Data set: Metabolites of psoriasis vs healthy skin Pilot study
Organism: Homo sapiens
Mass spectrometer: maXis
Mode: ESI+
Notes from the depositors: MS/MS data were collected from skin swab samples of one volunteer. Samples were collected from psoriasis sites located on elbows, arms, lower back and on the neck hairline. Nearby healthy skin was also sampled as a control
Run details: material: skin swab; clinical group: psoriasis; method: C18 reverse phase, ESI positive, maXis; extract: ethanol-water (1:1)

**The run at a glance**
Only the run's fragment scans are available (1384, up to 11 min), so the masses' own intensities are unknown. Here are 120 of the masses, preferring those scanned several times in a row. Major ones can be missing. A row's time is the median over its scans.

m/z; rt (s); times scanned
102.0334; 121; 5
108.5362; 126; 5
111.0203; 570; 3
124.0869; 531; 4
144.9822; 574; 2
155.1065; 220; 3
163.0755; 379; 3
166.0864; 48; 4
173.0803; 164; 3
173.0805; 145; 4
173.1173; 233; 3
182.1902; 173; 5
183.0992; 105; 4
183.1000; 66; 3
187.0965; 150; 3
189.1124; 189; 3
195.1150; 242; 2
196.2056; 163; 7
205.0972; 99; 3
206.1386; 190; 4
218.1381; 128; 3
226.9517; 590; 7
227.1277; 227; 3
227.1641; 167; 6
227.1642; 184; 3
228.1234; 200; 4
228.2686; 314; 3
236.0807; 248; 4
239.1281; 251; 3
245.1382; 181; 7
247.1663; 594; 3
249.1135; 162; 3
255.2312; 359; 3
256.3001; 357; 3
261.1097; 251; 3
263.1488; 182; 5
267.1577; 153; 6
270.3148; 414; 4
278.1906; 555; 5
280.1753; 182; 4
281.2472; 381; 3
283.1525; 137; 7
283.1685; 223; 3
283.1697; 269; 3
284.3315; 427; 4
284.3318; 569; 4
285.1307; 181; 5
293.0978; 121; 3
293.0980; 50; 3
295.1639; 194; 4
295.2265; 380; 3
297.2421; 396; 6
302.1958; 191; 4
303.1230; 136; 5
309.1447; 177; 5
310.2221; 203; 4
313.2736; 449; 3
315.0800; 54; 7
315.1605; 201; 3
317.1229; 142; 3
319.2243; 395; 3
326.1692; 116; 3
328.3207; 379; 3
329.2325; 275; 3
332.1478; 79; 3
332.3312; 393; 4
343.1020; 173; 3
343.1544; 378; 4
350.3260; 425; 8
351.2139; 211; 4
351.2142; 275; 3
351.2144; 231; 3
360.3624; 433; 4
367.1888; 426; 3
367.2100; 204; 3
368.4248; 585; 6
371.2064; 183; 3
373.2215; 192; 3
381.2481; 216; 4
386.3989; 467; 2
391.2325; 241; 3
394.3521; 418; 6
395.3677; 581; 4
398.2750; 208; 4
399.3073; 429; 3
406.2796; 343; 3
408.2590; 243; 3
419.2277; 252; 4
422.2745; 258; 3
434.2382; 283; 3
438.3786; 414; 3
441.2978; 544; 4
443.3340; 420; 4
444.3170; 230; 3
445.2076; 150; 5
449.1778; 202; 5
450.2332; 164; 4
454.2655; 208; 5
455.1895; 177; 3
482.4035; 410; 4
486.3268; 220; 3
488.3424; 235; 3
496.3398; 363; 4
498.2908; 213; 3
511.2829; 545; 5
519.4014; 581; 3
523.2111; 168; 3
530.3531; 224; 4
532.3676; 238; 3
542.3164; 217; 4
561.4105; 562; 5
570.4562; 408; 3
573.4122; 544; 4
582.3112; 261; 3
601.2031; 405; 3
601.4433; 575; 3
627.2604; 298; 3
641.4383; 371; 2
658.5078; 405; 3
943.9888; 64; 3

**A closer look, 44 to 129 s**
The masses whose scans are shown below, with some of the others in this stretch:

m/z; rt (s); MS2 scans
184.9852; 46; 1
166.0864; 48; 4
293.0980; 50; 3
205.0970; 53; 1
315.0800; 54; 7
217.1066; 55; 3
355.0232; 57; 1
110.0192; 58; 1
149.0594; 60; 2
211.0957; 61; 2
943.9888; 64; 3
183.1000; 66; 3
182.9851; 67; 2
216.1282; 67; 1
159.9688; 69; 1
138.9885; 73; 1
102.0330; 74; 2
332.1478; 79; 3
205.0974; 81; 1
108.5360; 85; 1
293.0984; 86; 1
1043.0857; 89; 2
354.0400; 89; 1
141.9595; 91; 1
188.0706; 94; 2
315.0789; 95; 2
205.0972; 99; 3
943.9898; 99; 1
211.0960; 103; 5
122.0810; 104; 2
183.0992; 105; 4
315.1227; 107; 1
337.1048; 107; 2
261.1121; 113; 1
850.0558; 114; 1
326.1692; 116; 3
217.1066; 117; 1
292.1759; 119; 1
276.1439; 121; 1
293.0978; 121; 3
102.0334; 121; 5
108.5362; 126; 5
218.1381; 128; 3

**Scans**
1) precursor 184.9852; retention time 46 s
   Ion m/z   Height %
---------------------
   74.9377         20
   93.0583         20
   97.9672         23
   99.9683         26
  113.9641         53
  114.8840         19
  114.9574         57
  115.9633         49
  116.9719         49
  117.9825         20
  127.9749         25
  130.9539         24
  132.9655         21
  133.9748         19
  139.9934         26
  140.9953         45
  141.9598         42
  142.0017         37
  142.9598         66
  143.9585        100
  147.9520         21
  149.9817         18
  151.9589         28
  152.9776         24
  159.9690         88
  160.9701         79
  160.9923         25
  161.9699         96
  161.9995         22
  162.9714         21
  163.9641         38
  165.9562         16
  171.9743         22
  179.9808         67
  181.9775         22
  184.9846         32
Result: Likely inorganic or metal-containing ion.

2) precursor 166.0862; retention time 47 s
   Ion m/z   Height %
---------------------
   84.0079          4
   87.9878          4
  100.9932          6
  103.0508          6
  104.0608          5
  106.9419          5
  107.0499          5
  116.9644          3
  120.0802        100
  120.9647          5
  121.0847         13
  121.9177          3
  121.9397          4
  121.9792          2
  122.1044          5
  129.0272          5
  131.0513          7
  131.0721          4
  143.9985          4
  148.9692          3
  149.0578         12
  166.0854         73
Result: Ion formula C9H12NO2+; adduct and structure open.
Assigned peaks:
84.0079 C3H2NO2+
107.0499 C7H7O+
120.0802 C8H10N+
166.0854 precursor

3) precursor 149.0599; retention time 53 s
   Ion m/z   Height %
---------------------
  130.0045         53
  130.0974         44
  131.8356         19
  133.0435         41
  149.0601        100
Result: C9H9O2+; most likely C9H8O2 as [M+H]+. No structure assigned.

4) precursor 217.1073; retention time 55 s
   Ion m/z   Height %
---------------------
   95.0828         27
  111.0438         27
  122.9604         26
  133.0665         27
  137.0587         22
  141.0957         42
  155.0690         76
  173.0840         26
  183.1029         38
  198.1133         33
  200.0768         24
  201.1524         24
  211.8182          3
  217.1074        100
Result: Ion formula probably C10H17O5+. This ion alone may not settle the call.

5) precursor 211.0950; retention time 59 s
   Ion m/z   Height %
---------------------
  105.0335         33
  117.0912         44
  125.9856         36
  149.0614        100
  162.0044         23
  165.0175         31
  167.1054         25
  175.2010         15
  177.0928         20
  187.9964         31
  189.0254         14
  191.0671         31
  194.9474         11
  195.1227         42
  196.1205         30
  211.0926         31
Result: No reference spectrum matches. No formula scored well. Mass differences fit CO2 to 167.1054. Low-mass fragments fit 117.0912 C6H13O2+.

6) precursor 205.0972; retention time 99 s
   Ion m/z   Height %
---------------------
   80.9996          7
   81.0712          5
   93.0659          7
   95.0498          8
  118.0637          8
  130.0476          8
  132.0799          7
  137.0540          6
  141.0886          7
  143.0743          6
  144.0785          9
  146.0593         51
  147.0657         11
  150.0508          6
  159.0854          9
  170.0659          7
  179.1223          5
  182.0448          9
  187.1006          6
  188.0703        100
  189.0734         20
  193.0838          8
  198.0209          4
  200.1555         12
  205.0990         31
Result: [M+H]+ of C11H12N2O2, probably Tryptophan, NC(Cc1c[nH]c2ccccc12)C(=O)O. A better scan would help confirm this.
Assigned peaks:
95.0498 C6H7O+
132.0799 C9H10N+
146.0593 C9H8NO+
188.0703 C11H10NO2+
205.0990 precursor
Candidates for C11H12N2O2 [M+H]+, with the chance of each:
Tryptophan, NC(Cc1c[nH]c2ccccc12)C(=O)O, p=87%
other, p=13%

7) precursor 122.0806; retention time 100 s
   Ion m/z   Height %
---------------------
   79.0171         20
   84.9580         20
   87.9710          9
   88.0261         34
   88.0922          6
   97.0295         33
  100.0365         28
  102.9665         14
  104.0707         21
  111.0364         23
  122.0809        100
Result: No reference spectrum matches. No formula scored well. Mass differences fit H2O to 104.0707, H2S to 88.0922. Low-mass fragments fit 104.0707 C4H10NO2+.

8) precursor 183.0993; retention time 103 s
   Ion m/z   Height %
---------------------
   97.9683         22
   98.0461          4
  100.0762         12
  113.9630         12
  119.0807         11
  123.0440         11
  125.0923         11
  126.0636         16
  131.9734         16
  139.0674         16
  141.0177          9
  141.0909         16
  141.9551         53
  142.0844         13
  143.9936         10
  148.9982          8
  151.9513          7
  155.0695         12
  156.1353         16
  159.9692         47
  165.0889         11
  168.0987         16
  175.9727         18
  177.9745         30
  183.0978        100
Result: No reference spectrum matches. No formula scored well. Mass differences fit H2O to 165.0889. Low-mass fragments fit 141.0909 C8H13O2+, 123.0440 C7H7O2+.

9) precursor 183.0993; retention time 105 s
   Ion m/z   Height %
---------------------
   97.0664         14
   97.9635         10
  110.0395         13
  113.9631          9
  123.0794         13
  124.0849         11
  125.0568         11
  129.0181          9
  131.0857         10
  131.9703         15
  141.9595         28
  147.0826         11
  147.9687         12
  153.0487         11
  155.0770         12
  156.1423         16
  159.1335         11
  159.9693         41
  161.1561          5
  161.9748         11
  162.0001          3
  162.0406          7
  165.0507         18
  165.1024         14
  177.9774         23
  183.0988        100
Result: Ion formula probably C6H11N6O+. This spectrum alone may not be enough to confirm it. Much of the strong signal is not assigned to this ion.

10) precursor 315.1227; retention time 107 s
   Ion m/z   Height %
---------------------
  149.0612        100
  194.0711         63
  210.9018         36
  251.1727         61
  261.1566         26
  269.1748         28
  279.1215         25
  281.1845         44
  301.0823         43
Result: Ion formula probably C18H19O5+. This ion alone may not settle the call.

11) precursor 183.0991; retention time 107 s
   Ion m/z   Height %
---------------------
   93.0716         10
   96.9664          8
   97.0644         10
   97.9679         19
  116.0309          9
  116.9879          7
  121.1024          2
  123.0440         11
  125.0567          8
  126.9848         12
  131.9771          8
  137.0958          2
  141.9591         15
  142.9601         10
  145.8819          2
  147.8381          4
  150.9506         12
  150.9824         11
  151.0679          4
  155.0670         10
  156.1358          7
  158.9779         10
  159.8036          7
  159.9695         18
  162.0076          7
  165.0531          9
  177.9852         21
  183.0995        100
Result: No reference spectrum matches. No formula scored well. Mass differences fit C2H4 to 155.0670. Low-mass fragments fit 123.0440 C7H7O2+.

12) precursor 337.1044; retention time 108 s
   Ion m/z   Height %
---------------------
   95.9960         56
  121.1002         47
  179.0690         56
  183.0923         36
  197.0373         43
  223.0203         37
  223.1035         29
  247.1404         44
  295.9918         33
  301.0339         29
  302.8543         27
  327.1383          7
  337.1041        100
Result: Ion formula probably C18H18NaO5+. This ion alone may not settle the call.

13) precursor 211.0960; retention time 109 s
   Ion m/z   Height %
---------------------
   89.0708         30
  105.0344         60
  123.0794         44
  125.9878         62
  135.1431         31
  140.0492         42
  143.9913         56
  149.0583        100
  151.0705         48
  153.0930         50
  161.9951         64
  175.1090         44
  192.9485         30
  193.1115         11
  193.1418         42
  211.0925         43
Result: Ion formula probably C11H15O4+. This spectrum alone may not be enough to confirm it. Much of the strong signal is not assigned to this ion.

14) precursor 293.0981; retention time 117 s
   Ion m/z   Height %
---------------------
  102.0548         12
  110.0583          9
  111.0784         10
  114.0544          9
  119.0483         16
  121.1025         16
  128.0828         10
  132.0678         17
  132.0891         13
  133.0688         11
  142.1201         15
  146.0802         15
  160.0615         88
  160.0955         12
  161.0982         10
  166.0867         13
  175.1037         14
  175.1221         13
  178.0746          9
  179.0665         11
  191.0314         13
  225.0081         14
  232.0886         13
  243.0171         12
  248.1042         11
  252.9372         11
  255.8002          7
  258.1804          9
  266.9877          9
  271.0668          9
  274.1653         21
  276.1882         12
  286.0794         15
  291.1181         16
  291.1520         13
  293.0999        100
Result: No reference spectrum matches. No formula scored well. Low-mass fragments fit 160.0615 C7H6N5+, 114.0544 C5H8NO2+, 102.0548 C4H8NO2+.

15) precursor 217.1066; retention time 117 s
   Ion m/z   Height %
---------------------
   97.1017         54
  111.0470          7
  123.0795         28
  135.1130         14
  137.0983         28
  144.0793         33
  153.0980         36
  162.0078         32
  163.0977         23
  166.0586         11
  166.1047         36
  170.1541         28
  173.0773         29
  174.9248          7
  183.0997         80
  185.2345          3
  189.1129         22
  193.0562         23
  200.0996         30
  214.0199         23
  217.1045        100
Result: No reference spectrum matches. No formula scored well. Low-mass fragments fit 163.0977 C8H11N4+, 135.1130 C5H15N2O2+, 97.1017 C7H13+.

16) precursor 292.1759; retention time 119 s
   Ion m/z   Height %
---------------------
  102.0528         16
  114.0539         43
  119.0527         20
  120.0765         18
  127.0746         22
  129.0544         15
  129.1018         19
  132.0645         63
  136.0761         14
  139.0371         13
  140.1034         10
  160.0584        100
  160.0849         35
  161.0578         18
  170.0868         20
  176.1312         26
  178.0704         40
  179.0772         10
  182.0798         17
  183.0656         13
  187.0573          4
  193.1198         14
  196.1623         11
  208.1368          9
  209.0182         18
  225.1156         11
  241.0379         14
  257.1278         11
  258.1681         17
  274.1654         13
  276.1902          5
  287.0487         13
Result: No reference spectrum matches. No formula scored well. Mass differences fit H2O to 274.1654. Low-mass fragments fit 129.0544 C6H9O3+.

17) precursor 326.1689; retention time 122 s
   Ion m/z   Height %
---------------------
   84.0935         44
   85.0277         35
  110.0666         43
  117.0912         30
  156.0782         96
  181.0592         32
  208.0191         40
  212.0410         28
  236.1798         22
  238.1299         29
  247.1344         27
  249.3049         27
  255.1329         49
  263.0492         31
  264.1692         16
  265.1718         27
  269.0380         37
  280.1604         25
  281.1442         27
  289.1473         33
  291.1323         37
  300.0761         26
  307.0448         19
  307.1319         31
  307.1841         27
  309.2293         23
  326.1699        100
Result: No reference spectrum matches. No formula scored well. Mass differences fit H2O + NH3 to 291.1323. Low-mass fragments fit 117.0912 C6H13O2+.

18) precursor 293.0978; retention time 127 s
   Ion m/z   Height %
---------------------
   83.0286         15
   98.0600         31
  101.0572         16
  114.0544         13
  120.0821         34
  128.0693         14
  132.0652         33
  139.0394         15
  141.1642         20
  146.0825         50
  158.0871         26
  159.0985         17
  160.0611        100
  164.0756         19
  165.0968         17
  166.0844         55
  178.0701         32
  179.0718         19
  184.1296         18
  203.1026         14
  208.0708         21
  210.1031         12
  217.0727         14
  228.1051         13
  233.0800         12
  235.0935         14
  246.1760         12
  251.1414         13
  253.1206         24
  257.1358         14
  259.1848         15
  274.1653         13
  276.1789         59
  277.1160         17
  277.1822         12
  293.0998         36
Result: Tentatively EDTA, O=C(O)CN(CCN(CC(=O)O)CC(=O)O)CC(=O)O (C10H16N2O8, [M+H]+).

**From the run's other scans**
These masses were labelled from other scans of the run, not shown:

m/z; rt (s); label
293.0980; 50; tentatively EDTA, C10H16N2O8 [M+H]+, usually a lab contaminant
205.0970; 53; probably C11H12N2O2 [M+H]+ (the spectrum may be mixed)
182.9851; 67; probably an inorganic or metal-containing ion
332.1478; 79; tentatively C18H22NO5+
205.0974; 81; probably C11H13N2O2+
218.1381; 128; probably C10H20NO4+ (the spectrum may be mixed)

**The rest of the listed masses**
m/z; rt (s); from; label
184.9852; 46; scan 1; probably an inorganic or metal-containing ion
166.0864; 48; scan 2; C9H12NO2+
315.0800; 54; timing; probably [M+Na]+ of the molecule that gives 293.0980 (tentatively EDTA), usually a lab contaminant
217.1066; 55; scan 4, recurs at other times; tentatively C10H17O5+ (perhaps background, or a peak's tail)
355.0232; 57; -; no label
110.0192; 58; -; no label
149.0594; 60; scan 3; probably C9H8O2 [M+H]+
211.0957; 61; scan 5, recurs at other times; no label (perhaps background, or a peak's tail)
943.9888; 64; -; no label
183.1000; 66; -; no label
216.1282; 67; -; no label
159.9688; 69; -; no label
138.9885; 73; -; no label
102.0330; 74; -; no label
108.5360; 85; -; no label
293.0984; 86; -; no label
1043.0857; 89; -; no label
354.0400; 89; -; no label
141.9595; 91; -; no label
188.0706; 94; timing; probably [M+H-NH3]+ of the molecule that gives 205.0972 (likely Tryptophan)
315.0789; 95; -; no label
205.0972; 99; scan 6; likely Tryptophan, C11H12N2O2 [M+H]+
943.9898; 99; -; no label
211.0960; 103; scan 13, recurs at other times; tentatively C11H15O4+ (the spectrum may be mixed) (perhaps background, or a peak's tail)
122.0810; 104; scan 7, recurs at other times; no label (perhaps background, or a peak's tail)
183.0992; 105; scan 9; tentatively C6H11N6O+ (the spectrum may be mixed)
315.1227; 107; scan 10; tentatively C18H19O5+
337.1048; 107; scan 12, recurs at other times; tentatively C18H18NaO5+ (perhaps background, or a peak's tail)
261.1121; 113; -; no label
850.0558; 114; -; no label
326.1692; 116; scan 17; no label
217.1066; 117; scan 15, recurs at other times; no label (perhaps background, or a peak's tail)
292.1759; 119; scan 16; no label
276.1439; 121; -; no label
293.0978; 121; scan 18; tentatively EDTA, C10H16N2O8 [M+H]+, usually a lab contaminant
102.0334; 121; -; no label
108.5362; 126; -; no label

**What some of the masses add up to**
- At 50 s, 2 masses probably come from one molecule, tentatively EDTA (C10H16N2O8), usually a lab contaminant: 293.0980 [M+H]+ and 315.0800 [M+Na]+.
- At 99 s, 2 masses probably come from one molecule, likely Tryptophan (C11H12N2O2): 205.0972 [M+H]+ and 188.0706 [M+H-NH3]+.